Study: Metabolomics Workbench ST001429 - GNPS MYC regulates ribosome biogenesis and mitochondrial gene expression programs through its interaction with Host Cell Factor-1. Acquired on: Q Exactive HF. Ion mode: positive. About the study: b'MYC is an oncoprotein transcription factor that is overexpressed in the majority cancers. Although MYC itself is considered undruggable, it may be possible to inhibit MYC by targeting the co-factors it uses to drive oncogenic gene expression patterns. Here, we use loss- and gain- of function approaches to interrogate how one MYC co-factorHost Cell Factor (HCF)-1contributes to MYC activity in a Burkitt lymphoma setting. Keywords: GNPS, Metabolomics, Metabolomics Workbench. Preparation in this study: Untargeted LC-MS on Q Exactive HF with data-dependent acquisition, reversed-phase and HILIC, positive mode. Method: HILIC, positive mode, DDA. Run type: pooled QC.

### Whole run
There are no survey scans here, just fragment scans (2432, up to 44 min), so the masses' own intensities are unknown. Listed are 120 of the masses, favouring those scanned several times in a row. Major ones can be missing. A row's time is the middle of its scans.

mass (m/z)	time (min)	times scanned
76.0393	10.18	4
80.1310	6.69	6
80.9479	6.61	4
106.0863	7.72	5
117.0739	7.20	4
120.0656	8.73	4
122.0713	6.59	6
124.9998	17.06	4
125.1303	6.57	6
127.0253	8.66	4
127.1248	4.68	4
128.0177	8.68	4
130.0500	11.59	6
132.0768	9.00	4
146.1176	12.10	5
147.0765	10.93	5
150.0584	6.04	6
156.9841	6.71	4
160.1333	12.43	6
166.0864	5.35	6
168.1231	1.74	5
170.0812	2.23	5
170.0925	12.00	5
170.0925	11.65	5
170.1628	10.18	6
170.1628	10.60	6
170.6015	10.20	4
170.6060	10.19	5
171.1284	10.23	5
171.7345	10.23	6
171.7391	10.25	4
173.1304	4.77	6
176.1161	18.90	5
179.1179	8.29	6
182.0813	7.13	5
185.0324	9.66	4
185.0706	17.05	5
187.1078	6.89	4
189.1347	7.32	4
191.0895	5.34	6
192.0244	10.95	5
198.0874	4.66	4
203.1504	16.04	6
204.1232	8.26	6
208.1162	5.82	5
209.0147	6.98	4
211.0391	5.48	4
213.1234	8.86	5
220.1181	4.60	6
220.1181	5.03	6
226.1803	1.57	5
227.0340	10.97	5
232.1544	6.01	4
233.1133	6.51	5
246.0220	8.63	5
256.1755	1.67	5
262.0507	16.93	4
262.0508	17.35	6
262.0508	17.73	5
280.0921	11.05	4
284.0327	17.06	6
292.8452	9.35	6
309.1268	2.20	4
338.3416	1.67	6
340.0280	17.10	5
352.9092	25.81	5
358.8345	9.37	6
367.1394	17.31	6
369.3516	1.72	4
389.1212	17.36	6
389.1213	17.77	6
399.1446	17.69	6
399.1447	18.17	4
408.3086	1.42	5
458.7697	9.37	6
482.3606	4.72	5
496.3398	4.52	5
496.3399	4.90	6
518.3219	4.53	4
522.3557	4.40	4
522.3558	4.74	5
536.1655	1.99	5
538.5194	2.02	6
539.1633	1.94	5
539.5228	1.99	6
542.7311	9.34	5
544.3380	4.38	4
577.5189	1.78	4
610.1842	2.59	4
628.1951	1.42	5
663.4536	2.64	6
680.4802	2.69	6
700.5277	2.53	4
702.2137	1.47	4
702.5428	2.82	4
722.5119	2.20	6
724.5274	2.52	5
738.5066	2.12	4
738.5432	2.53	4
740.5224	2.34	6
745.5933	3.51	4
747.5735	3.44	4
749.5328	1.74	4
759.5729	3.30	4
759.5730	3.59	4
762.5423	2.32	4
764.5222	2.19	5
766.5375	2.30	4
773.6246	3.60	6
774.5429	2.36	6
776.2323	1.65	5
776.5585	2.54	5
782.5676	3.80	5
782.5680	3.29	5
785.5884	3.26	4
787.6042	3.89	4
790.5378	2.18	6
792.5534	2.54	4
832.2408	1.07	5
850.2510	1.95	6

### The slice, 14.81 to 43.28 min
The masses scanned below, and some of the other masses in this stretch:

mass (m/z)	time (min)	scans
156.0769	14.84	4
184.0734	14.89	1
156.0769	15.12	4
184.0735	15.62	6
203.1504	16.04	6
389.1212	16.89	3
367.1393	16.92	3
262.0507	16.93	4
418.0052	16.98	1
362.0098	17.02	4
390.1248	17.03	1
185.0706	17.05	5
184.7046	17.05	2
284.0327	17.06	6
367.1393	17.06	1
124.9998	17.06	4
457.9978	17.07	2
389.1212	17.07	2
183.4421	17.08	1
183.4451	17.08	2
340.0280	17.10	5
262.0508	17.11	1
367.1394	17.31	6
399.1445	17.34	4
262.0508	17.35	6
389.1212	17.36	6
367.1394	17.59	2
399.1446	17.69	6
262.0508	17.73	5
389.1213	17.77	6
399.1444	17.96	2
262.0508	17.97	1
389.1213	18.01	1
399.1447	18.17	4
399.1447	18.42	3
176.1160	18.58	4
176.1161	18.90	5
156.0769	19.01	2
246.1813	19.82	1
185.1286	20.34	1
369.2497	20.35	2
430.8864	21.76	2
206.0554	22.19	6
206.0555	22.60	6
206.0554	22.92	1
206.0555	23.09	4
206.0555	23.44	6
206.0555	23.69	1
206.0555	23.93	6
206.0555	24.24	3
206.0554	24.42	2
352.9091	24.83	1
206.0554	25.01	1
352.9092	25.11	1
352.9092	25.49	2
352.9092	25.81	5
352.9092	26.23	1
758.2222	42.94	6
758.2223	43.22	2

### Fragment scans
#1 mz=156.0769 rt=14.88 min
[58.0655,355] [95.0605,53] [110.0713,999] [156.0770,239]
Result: histidine, NC(Cc1c[nH]cn1)C(=O)O; C6H9N3O2, [M+H]+. No standard was run. Estimated probability 0.90.
Fragment ions: 156.0770 C6H10N3O2+ (precursor); 110.0713 C5H8N3+ histidine immonium; 95.0605 C5H7N2+ (CH3NO2 lost); 58.0655 C3H8N+ (C3H2N2O2 lost)
Structure candidates for C6H9N3O2 [M+H]+, most likely first: 0.90 histidine, NC(Cc1c[nH]cn1)C(=O)O; 0.10 none of these

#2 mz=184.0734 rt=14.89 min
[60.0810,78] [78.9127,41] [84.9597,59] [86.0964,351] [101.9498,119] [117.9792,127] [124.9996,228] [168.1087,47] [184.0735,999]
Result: Composition C5H15NO4P+; not identified further. Estimated probability 1.00.
Fragment ions: 184.0735 C5H15NO4P+ (precursor); 124.9996 C2H6O4P+ (C3H9N lost); 86.0964 C5H12N+ (H3PO4 lost); 60.0810 C3H10N+ (C2H5O4P lost)

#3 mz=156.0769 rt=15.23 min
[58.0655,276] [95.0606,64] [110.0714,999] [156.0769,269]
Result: histidine, NC(Cc1c[nH]cn1)C(=O)O; C6H9N3O2, [M+H]+. No standard was run. Estimated probability 0.90. Likely class: Carboxylic acids and derivatives.
Fragment ions: 156.0769 C6H10N3O2+ (precursor); 110.0714 C5H8N3+ histidine immonium; 95.0606 C5H7N2+ (CH3NO2 lost); 58.0655 C3H8N+ (C3H2N2O2 lost)
Structure candidates for C6H9N3O2 [M+H]+, most likely first: 0.90 histidine, NC(Cc1c[nH]cn1)C(=O)O; 0.10 none of these

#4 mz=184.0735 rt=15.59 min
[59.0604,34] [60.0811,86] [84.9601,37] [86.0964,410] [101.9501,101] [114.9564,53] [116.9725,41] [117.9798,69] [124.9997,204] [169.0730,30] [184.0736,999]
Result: Composition C5H15NO4P+; not identified further. Estimated probability 0.99.
Fragment ions: 184.0736 C5H15NO4P+ (precursor); 124.9997 C2H6O4P+ (C3H9N lost); 86.0964 C5H12N+ (H3PO4 lost); 60.0811 C3H10N+ (C2H5O4P lost)

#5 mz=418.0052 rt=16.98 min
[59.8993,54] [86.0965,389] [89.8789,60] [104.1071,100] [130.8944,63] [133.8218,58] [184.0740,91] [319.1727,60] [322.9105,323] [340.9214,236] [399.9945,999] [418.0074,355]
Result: Tentative composition C15H18BrNO6P+. Estimated probability 0.50.
Fragment ions: 418.0074 C15H18BrNO6P+ (precursor); 399.9945 C15H16BrNO5P+ (H2O lost); 340.9214 C12H7BrO5P+; 104.1071 C5H14NO+; 86.0965 C5H12N+

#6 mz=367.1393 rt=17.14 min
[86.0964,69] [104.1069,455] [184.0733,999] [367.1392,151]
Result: Composition C10H29N2O8P2+; not identified further. This ion alone may not settle the call. Estimated probability 0.91.
Fragment ions: 367.1392 C10H29N2O8P2+ (precursor); 184.0733 C5H15NO4P+ (C5H14NO4P lost); 104.1069 C5H14NO+; 86.0964 C5H12N+

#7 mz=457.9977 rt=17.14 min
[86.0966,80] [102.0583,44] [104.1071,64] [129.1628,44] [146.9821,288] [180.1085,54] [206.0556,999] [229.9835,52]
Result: Small ions: 104.1071 C5H14NO+, 86.0966 C5H12N+.

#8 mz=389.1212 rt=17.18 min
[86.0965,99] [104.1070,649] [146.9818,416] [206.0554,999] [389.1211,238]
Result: [2M+Na]+ of C5H14NO4P, probably Phosphocholine, C[N+](C)(C)CCOP(=O)([O-])O. Estimated probability 0.83. Likely class: Organic phosphoric acids and derivatives. This ion alone may not settle the call.
Fragment ions: 389.1211 C10H28N2NaO8P2+ (precursor); 206.0554 C5H14NNaO4P+ (C5H14NO4P lost); 104.1070 C5H14NO+ choline; 86.0965 C5H12N+

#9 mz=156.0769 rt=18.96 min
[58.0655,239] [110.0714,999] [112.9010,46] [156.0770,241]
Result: Ion C6H10N3O2+, likely [M+H]+ of C6H9N3O2; structure open. Estimated probability 0.94.
Fragment ions: 156.0770 C6H10N3O2+ (precursor); 110.0714 C5H8N3+ (CH2O2 lost); 58.0655 C3H8N+ (C3H2N2O2 lost)
Structure candidates for C6H9N3O2 [M+H]+, most likely first: 0.34 histidine, NC(Cc1c[nH]cn1)C(=O)O; 0.66 none of these

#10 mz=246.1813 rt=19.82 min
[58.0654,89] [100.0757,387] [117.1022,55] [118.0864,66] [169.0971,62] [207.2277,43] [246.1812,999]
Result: Composition C11H24N3O3+; not identified further. Estimated probability 1.00.
Fragment ions: 246.1812 C11H24N3O3+ (precursor); 169.0971 C8H13N2O2+; 118.0864 C5H12NO2+ (C6H12N2O lost); 117.1022 C5H13N2O+ (C6H11NO2 lost); 100.0757 C5H10NO+ (C6H14N2O2 lost); 58.0654 C3H8N+ (C8H16N2O3 lost)
Structure candidates for C11H24N3O3 [M]+, most likely first: 0.22 C[N+](C)(C)CC(=O)NCCCCC(N)C(=O)O; 0.12 C[N+](C)(C)CC(=O)NC(CCCCN)C(=O)O (in silico); 0.66 none of these

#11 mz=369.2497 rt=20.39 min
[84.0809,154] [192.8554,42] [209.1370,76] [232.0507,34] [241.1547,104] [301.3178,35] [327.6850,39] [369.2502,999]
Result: Candidate ion formulas, none certain: C18H33N4O4+, score 0.24. Small ions: 84.0809 C5H10N+. Possible markers: 84.0809 (lysine or pipecolate immonium).

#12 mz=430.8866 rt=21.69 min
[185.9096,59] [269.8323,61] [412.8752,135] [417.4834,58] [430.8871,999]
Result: Likely inorganic or metal-containing ion. Estimated probability 0.65.

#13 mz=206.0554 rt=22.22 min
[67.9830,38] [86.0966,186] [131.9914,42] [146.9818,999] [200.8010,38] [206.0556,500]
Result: Tentatively Phosphocholine, C[N+](C)(C)CCOP(=O)([O-])O (C5H14NO4P, [M+Na]+). Estimated probability 0.67.
Fragment ions: 206.0556 C5H14NNaO4P+ (precursor); 146.9818 C2H5NaO4P+ (C3H9N lost); 86.0966 C5H12N+ (H2NaO4P lost)
Structure candidates for C5H14NO4P [M+Na]+, most likely first: 0.67 Phosphocholine, C[N+](C)(C)CCOP(=O)([O-])O; 0.33 none of these

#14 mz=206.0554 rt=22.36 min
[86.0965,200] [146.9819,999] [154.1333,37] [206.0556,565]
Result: Tentatively Phosphocholine, C[N+](C)(C)CCOP(=O)([O-])O (C5H14NO4P, [M+Na]+). Estimated probability 0.63. Likely class: Organic phosphonic acids and derivatives.
Fragment ions: 206.0556 C5H14NNaO4P+ (precursor); 146.9819 C2H5NaO4P+ (C3H9N lost); 86.0965 C5H12N+ (H2NaO4P lost)
Structure candidates for C5H14NO4P [M+Na]+, most likely first: 0.63 Phosphocholine, C[N+](C)(C)CCOP(=O)([O-])O; 0.37 none of these

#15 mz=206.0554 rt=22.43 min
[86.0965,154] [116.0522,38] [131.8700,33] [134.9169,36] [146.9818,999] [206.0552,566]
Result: [M+Na]+ of C5H14NO4P; probably Phosphocholine, C[N+](C)(C)CCOP(=O)([O-])O or a near isomer. Estimated probability 0.78. Likely class: Organic phosphoric acids and derivatives.
Fragment ions: 206.0552 C5H14NNaO4P+ (precursor); 146.9818 C2H5NaO4P+ (C3H9N lost); 86.0965 C5H12N+ (H2NaO4P lost)
Structure candidates for C5H14NO4P [M+Na]+, most likely first: 0.45 Phosphocholine, C[N+](C)(C)CCOP(=O)([O-])O; 0.55 none of these

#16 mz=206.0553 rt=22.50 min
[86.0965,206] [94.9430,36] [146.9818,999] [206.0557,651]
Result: Tentatively Phosphocholine, C[N+](C)(C)CCOP(=O)([O-])O (C5H14NO4P, [M+Na]+). Estimated probability 0.68. Likely class: Organic phosphonic acids and derivatives.
Fragment ions: 206.0557 C5H14NNaO4P+ (precursor); 146.9818 C2H5NaO4P+ (C3H9N lost); 86.0965 C5H12N+ (H2NaO4P lost)
Structure candidates for C5H14NO4P [M+Na]+, most likely first: 0.68 Phosphocholine, C[N+](C)(C)CCOP(=O)([O-])O; 0.32 none of these

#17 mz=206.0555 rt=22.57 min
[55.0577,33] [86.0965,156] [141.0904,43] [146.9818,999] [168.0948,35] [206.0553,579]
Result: [M+Na]+ of C5H14NO4P, probably Phosphocholine, C[N+](C)(C)CCOP(=O)([O-])O. Estimated probability 0.74. Likely class: Organic phosphoric acids and derivatives.
Fragment ions: 206.0553 C5H14NNaO4P+ (precursor); 146.9818 C2H5NaO4P+ (C3H9N lost); 86.0965 C5H12N+ (H2NaO4P lost)
Structure candidates for C5H14NO4P [M+Na]+, most likely first: 0.74 Phosphocholine, C[N+](C)(C)CCOP(=O)([O-])O; 0.26 none of these

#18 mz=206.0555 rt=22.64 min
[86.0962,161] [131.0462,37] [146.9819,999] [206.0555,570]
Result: Tentatively Phosphocholine, C[N+](C)(C)CCOP(=O)([O-])O (C5H14NO4P, [M+Na]+). Estimated probability 0.66. Likely class: Organic phosphonic acids and derivatives.
Fragment ions: 206.0555 C5H14NNaO4P+ (precursor); 146.9819 C2H5NaO4P+ (C3H9N lost); 86.0962 C5H12N+ (H2NaO4P lost)
Structure candidates for C5H14NO4P [M+Na]+, most likely first: 0.66 Phosphocholine, C[N+](C)(C)CCOP(=O)([O-])O; 0.34 none of these

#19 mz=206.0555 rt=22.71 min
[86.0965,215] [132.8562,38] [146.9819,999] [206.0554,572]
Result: Tentatively Phosphocholine, C[N+](C)(C)CCOP(=O)([O-])O (C5H14NO4P, [M+Na]+). Estimated probability 0.68. Likely class: Organic phosphonic acids and derivatives.
Fragment ions: 206.0554 C5H14NNaO4P+ (precursor); 146.9819 C2H5NaO4P+ (C3H9N lost); 86.0965 C5H12N+ (H2NaO4P lost)
Structure candidates for C5H14NO4P [M+Na]+, most likely first: 0.68 Phosphocholine, C[N+](C)(C)CCOP(=O)([O-])O; 0.32 none of these

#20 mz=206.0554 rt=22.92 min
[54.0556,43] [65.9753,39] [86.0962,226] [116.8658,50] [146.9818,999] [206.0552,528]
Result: Tentatively Phosphocholine, C[N+](C)(C)CCOP(=O)([O-])O (C5H14NO4P, [M+Na]+). Estimated probability 0.66. Likely class: Organic phosphonic acids and derivatives.
Fragment ions: 206.0552 C5H14NNaO4P+ (precursor); 146.9818 C2H5NaO4P+ (C3H9N lost); 86.0962 C5H12N+ (H2NaO4P lost)
Structure candidates for C5H14NO4P [M+Na]+, most likely first: 0.66 Phosphocholine, C[N+](C)(C)CCOP(=O)([O-])O; 0.34 none of these

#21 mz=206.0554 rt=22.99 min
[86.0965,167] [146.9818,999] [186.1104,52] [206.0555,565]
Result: Tentatively Phosphocholine, C[N+](C)(C)CCOP(=O)([O-])O (C5H14NO4P, [M+Na]+). Estimated probability 0.64. Likely class: Organic phosphonic acids and derivatives.
Fragment ions: 206.0555 C5H14NNaO4P+ (precursor); 146.9818 C2H5NaO4P+ (C3H9N lost); 86.0965 C5H12N+ (H2NaO4P lost)
Structure candidates for C5H14NO4P [M+Na]+, most likely first: 0.64 Phosphocholine, C[N+](C)(C)CCOP(=O)([O-])O; 0.36 none of these

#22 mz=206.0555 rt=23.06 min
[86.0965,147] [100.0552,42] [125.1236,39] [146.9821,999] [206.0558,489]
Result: Tentatively Phosphocholine, C[N+](C)(C)CCOP(=O)([O-])O (C5H14NO4P, [M+Na]+). Estimated probability 0.68.
Fragment ions: 206.0558 C5H14NNaO4P+ (precursor); 146.9821 C2H5NaO4P+ (C3H9N lost); 86.0965 C5H12N+ (H2NaO4P lost)
Structure candidates for C5H14NO4P [M+Na]+, most likely first: 0.68 Phosphocholine, C[N+](C)(C)CCOP(=O)([O-])O; 0.32 none of these

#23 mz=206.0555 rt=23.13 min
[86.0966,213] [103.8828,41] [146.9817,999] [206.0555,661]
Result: Tentatively Phosphocholine, C[N+](C)(C)CCOP(=O)([O-])O (C5H14NO4P, [M+Na]+). Estimated probability 0.68.
Fragment ions: 206.0555 C5H14NNaO4P+ (precursor); 146.9817 C2H5NaO4P+ (C3H9N lost); 86.0966 C5H12N+ (H2NaO4P lost)
Structure candidates for C5H14NO4P [M+Na]+, most likely first: 0.68 Phosphocholine, C[N+](C)(C)CCOP(=O)([O-])O; 0.32 none of these

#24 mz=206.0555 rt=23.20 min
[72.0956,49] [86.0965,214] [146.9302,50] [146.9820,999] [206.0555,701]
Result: Tentatively Phosphocholine, C[N+](C)(C)CCOP(=O)([O-])O (C5H14NO4P, [M+Na]+). Estimated probability 0.68.
Fragment ions: 206.0555 C5H14NNaO4P+ (precursor); 146.9820 C2H5NaO4P+ (C3H9N lost); 86.0965 C5H12N+ (H2NaO4P lost)
Structure candidates for C5H14NO4P [M+Na]+, most likely first: 0.68 Phosphocholine, C[N+](C)(C)CCOP(=O)([O-])O; 0.32 none of these

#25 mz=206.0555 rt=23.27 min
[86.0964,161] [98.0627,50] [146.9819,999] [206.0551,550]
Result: Tentatively Phosphocholine, C[N+](C)(C)CCOP(=O)([O-])O (C5H14NO4P, [M+Na]+). Estimated probability 0.66. Likely class: Organic phosphonic acids and derivatives.
Fragment ions: 206.0551 C5H14NNaO4P+ (precursor); 146.9819 C2H5NaO4P+ (C3H9N lost); 86.0964 C5H12N+ (H2NaO4P lost)
Structure candidates for C5H14NO4P [M+Na]+, most likely first: 0.66 Phosphocholine, C[N+](C)(C)CCOP(=O)([O-])O; 0.34 none of these

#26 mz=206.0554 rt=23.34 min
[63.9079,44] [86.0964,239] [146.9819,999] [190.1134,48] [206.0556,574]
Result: Tentatively Phosphocholine, C[N+](C)(C)CCOP(=O)([O-])O (C5H14NO4P, [M+Na]+). Estimated probability 0.68.
Fragment ions: 206.0556 C5H14NNaO4P+ (precursor); 146.9819 C2H5NaO4P+ (C3H9N lost); 86.0964 C5H12N+ (H2NaO4P lost)
Structure candidates for C5H14NO4P [M+Na]+, most likely first: 0.68 Phosphocholine, C[N+](C)(C)CCOP(=O)([O-])O; 0.32 none of these

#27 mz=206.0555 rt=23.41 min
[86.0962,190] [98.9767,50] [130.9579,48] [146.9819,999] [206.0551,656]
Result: Tentatively Phosphocholine, C[N+](C)(C)CCOP(=O)([O-])O (C5H14NO4P, [M+Na]+). Estimated probability 0.67. Likely class: Organic phosphonic acids and derivatives.
Fragment ions: 206.0551 C5H14NNaO4P+ (precursor); 146.9819 C2H5NaO4P+ (C3H9N lost); 86.0962 C5H12N+ (H2NaO4P lost)
Structure candidates for C5H14NO4P [M+Na]+, most likely first: 0.67 Phosphocholine, C[N+](C)(C)CCOP(=O)([O-])O; 0.33 none of these

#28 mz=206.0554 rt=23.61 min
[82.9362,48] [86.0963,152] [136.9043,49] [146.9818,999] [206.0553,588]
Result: Tentatively Phosphocholine, C[N+](C)(C)CCOP(=O)([O-])O (C5H14NO4P, [M+Na]+). Estimated probability 0.68. Likely class: Organic phosphonic acids and derivatives.
Fragment ions: 206.0553 C5H14NNaO4P+ (precursor); 146.9818 C2H5NaO4P+ (C3H9N lost); 86.0963 C5H12N+ (H2NaO4P lost)
Structure candidates for C5H14NO4P [M+Na]+, most likely first: 0.68 Phosphocholine, C[N+](C)(C)CCOP(=O)([O-])O; 0.32 none of these

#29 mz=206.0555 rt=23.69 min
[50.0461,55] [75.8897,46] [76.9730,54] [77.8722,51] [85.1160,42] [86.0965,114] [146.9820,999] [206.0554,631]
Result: Tentatively Phosphocholine, C[N+](C)(C)CCOP(=O)([O-])O (C5H14NO4P, [M+Na]+). Estimated probability 0.62. Likely class: Organic phosphonic acids and derivatives.
Fragment ions: 206.0554 C5H14NNaO4P+ (precursor); 146.9820 C2H5NaO4P+ (C3H9N lost); 86.0965 C5H12N+ (H2NaO4P lost)
Structure candidates for C5H14NO4P [M+Na]+, most likely first: 0.62 Phosphocholine, C[N+](C)(C)CCOP(=O)([O-])O; 0.38 none of these

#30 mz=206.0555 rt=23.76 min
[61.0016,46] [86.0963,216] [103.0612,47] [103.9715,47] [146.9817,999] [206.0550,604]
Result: Tentatively Phosphocholine, C[N+](C)(C)CCOP(=O)([O-])O (C5H14NO4P, [M+Na]+). Estimated probability 0.68. Likely class: Organic phosphonic acids and derivatives.
Fragment ions: 206.0550 C5H14NNaO4P+ (precursor); 146.9817 C2H5NaO4P+ (C3H9N lost); 86.0963 C5H12N+ (H2NaO4P lost)
Structure candidates for C5H14NO4P [M+Na]+, most likely first: 0.68 Phosphocholine, C[N+](C)(C)CCOP(=O)([O-])O; 0.32 none of these

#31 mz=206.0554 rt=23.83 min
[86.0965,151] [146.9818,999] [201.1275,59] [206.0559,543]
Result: Tentatively Phosphocholine, C[N+](C)(C)CCOP(=O)([O-])O (C5H14NO4P, [M+Na]+). Estimated probability 0.58.
Fragment ions: 206.0559 C5H14NNaO4P+ (precursor); 146.9818 C2H5NaO4P+ (C3H9N lost); 86.0965 C5H12N+ (H2NaO4P lost)
Structure candidates for C5H14NO4P [M+Na]+, most likely first: 0.58 Phosphocholine, C[N+](C)(C)CCOP(=O)([O-])O; 0.42 none of these

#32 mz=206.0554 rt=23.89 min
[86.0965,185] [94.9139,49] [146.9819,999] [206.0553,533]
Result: Tentatively Phosphocholine, C[N+](C)(C)CCOP(=O)([O-])O (C5H14NO4P, [M+Na]+). Estimated probability 0.66. Likely class: Organic phosphonic acids and derivatives.
Fragment ions: 206.0553 C5H14NNaO4P+ (precursor); 146.9819 C2H5NaO4P+ (C3H9N lost); 86.0965 C5H12N+ (H2NaO4P lost)
Structure candidates for C5H14NO4P [M+Na]+, most likely first: 0.66 Phosphocholine, C[N+](C)(C)CCOP(=O)([O-])O; 0.34 none of these

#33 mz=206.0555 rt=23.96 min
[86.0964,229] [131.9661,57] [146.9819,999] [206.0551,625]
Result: Tentatively Phosphocholine, C[N+](C)(C)CCOP(=O)([O-])O (C5H14NO4P, [M+Na]+). Estimated probability 0.68.
Fragment ions: 206.0551 C5H14NNaO4P+ (precursor); 146.9819 C2H5NaO4P+ (C3H9N lost); 86.0964 C5H12N+ (H2NaO4P lost)
Structure candidates for C5H14NO4P [M+Na]+, most likely first: 0.68 Phosphocholine, C[N+](C)(C)CCOP(=O)([O-])O; 0.32 none of these

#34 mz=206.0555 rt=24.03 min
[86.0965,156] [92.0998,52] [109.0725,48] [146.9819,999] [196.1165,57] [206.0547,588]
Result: Tentatively Phosphocholine, C[N+](C)(C)CCOP(=O)([O-])O (C5H14NO4P, [M+Na]+). Estimated probability 0.68. Likely class: Organic phosphonic acids and derivatives.
Fragment ions: 206.0547 C5H14NNaO4P+ (precursor); 146.9819 C2H5NaO4P+ (C3H9N lost); 86.0965 C5H12N+ (H2NaO4P lost)
Structure candidates for C5H14NO4P [M+Na]+, most likely first: 0.68 Phosphocholine, C[N+](C)(C)CCOP(=O)([O-])O; 0.32 none of these

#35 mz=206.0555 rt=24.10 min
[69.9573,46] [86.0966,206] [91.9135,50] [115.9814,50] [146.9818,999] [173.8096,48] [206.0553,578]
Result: [M+Na]+ of C5H14NO4P, probably Phosphocholine, C[N+](C)(C)CCOP(=O)([O-])O. Estimated probability 0.82.
Fragment ions: 206.0553 C5H14NNaO4P+ (precursor); 146.9818 C2H5NaO4P+ (C3H9N lost); 86.0966 C5H12N+ (H2NaO4P lost)
Structure candidates for C5H14NO4P [M+Na]+, most likely first: 0.82 Phosphocholine, C[N+](C)(C)CCOP(=O)([O-])O; 0.18 none of these

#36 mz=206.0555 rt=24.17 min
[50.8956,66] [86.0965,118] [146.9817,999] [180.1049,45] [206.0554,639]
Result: [M+Na]+ of C5H14NO4P, probably Phosphocholine, C[N+](C)(C)CCOP(=O)([O-])O. Estimated probability 0.86. Likely class: Organic phosphonic acids and derivatives.
Fragment ions: 206.0554 C5H14NNaO4P+ (precursor); 146.9817 C2H5NaO4P+ (C3H9N lost); 86.0965 C5H12N+ (H2NaO4P lost)
Structure candidates for C5H14NO4P [M+Na]+, most likely first: 0.86 Phosphocholine, C[N+](C)(C)CCOP(=O)([O-])O; 0.14 none of these

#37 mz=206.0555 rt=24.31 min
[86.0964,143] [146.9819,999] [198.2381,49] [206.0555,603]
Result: Tentatively Phosphocholine, C[N+](C)(C)CCOP(=O)([O-])O (C5H14NO4P, [M+Na]+). Estimated probability 0.67. Likely class: Organic phosphonic acids and derivatives.
Fragment ions: 206.0555 C5H14NNaO4P+ (precursor); 146.9819 C2H5NaO4P+ (C3H9N lost); 86.0964 C5H12N+ (H2NaO4P lost)
Structure candidates for C5H14NO4P [M+Na]+, most likely first: 0.67 Phosphocholine, C[N+](C)(C)CCOP(=O)([O-])O; 0.33 none of these

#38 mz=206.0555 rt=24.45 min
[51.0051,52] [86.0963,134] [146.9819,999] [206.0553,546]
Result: Tentatively Phosphocholine, C[N+](C)(C)CCOP(=O)([O-])O (C5H14NO4P, [M+Na]+). Estimated probability 0.68.
Fragment ions: 206.0553 C5H14NNaO4P+ (precursor); 146.9819 C2H5NaO4P+ (C3H9N lost); 86.0963 C5H12N+ (H2NaO4P lost)
Structure candidates for C5H14NO4P [M+Na]+, most likely first: 0.68 Phosphocholine, C[N+](C)(C)CCOP(=O)([O-])O; 0.32 none of these

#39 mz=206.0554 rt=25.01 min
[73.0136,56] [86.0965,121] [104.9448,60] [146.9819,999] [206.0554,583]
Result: Tentatively Phosphocholine, C[N+](C)(C)CCOP(=O)([O-])O (C5H14NO4P, [M+Na]+). Estimated probability 0.68.
Fragment ions: 206.0554 C5H14NNaO4P+ (precursor); 146.9819 C2H5NaO4P+ (C3H9N lost); 86.0965 C5H12N+ (H2NaO4P lost)
Structure candidates for C5H14NO4P [M+Na]+, most likely first: 0.68 Phosphocholine, C[N+](C)(C)CCOP(=O)([O-])O; 0.32 none of these

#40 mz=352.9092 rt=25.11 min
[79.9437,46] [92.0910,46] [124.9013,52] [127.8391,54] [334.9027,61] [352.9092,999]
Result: Likely inorganic or metal-containing ion. Estimated probability 0.65.

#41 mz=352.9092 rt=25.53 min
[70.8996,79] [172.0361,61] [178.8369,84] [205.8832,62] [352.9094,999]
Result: Likely inorganic or metal-containing ion. Estimated probability 0.65.

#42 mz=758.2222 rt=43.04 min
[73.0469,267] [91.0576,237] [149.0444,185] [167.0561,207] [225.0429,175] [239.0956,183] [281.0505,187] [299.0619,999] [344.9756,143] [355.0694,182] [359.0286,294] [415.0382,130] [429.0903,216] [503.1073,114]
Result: Small ions: 167.0561 C6H7N4O2+, 149.0444 C5H9O5+.

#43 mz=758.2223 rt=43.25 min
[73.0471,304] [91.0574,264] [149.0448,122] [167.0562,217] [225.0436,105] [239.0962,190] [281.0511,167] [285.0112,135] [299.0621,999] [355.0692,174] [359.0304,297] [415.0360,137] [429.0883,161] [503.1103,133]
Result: Small ions: 167.0562 C6H7N4O2+, 149.0448 C5H9O5+.

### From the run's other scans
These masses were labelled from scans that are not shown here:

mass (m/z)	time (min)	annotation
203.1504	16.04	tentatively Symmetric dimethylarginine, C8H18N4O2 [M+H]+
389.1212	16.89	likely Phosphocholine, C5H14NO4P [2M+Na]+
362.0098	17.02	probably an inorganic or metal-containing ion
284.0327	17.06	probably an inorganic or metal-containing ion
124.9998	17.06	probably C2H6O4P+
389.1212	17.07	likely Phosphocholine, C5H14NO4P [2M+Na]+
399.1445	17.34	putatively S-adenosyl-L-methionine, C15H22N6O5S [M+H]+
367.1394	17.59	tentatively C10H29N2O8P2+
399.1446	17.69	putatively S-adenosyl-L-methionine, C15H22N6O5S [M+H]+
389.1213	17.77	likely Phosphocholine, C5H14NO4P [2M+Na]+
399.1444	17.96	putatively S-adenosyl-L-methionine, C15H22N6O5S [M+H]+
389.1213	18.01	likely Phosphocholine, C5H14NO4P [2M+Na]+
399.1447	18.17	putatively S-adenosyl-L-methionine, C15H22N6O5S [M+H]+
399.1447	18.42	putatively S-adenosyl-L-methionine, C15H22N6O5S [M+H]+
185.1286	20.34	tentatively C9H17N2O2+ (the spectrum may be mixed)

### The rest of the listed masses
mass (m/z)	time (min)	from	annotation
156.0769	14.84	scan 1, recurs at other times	histidine, C6H9N3O2 [M+H]+ (perhaps background, or a peak's tail)
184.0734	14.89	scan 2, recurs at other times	C5H15NO4P+ (perhaps background, or a peak's tail)
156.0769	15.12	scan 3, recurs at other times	histidine, C6H9N3O2 [M+H]+ (perhaps background, or a peak's tail)
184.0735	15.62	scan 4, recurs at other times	C5H15NO4P+ (perhaps background, or a peak's tail)
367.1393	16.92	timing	probably [2M+H]+ of the molecule that gives 389.1212 (likely Phosphocholine)
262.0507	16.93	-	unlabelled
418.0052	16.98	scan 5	tentatively C15H18BrNO6P+
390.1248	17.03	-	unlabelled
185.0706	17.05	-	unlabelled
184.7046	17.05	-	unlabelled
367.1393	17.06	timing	probably [2M+H]+ of the molecule that gives 389.1212 (likely Phosphocholine)
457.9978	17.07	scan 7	unlabelled
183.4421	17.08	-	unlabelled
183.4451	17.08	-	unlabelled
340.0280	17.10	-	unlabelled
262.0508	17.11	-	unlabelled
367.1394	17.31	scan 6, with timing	probably [2M+H]+ of the molecule that gives 389.1212 (likely Phosphocholine)
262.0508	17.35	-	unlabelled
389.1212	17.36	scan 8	likely Phosphocholine, C5H14NO4P [2M+Na]+
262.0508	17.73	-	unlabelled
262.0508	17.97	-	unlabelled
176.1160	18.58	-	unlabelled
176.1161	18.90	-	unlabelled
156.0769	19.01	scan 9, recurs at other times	probably C6H9N3O2 [M+H]+ (perhaps background, or a peak's tail)
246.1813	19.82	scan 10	C11H24N3O3+
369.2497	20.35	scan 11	unlabelled
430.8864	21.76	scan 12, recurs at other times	probably an inorganic or metal-containing ion (perhaps background, or a peak's tail)
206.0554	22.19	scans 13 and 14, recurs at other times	tentatively Phosphocholine, C5H14NO4P [M+Na]+ (perhaps background, or a peak's tail)
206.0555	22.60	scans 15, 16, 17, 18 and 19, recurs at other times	likely Phosphocholine or an isomer, C5H14NO4P [M+Na]+ (perhaps background, or a peak's tail)
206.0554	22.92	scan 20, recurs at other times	tentatively Phosphocholine, C5H14NO4P [M+Na]+ (perhaps background, or a peak's tail)
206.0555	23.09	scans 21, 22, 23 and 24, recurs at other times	tentatively Phosphocholine, C5H14NO4P [M+Na]+ (perhaps background, or a peak's tail)
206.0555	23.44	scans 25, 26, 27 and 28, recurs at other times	tentatively Phosphocholine, C5H14NO4P [M+Na]+ (perhaps background, or a peak's tail)
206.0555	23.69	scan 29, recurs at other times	tentatively Phosphocholine, C5H14NO4P [M+Na]+ (perhaps background, or a peak's tail)
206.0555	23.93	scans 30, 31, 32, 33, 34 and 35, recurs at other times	likely Phosphocholine, C5H14NO4P [M+Na]+ (perhaps background, or a peak's tail)
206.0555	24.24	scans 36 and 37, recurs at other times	likely Phosphocholine, C5H14NO4P [M+Na]+ (perhaps background, or a peak's tail)
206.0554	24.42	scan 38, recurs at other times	tentatively Phosphocholine, C5H14NO4P [M+Na]+ (perhaps background, or a peak's tail)
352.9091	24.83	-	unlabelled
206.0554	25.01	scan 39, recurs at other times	tentatively Phosphocholine, C5H14NO4P [M+Na]+ (perhaps background, or a peak's tail)
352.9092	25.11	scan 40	probably an inorganic or metal-containing ion
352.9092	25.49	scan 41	probably an inorganic or metal-containing ion
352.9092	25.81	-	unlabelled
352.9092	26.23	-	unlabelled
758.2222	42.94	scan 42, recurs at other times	unlabelled (perhaps background, or a peak's tail)
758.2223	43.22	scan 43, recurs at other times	unlabelled (perhaps background, or a peak's tail)

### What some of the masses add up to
- At 16.89 min, 2 masses probably come from one molecule, likely Phosphocholine (C5H14NO4P): 389.1212 [2M+Na]+ and 367.1393 [2M+H]+.
- At 17.07 min, 2 masses probably come from one molecule, likely Phosphocholine (C5H14NO4P): 389.1212 [2M+Na]+ and 367.1393 [2M+H]+.
- At 17.36 min, 2 masses probably come from one molecule, likely Phosphocholine (C5H14NO4P): 389.1212 [2M+Na]+ and 367.1394 [2M+H]+.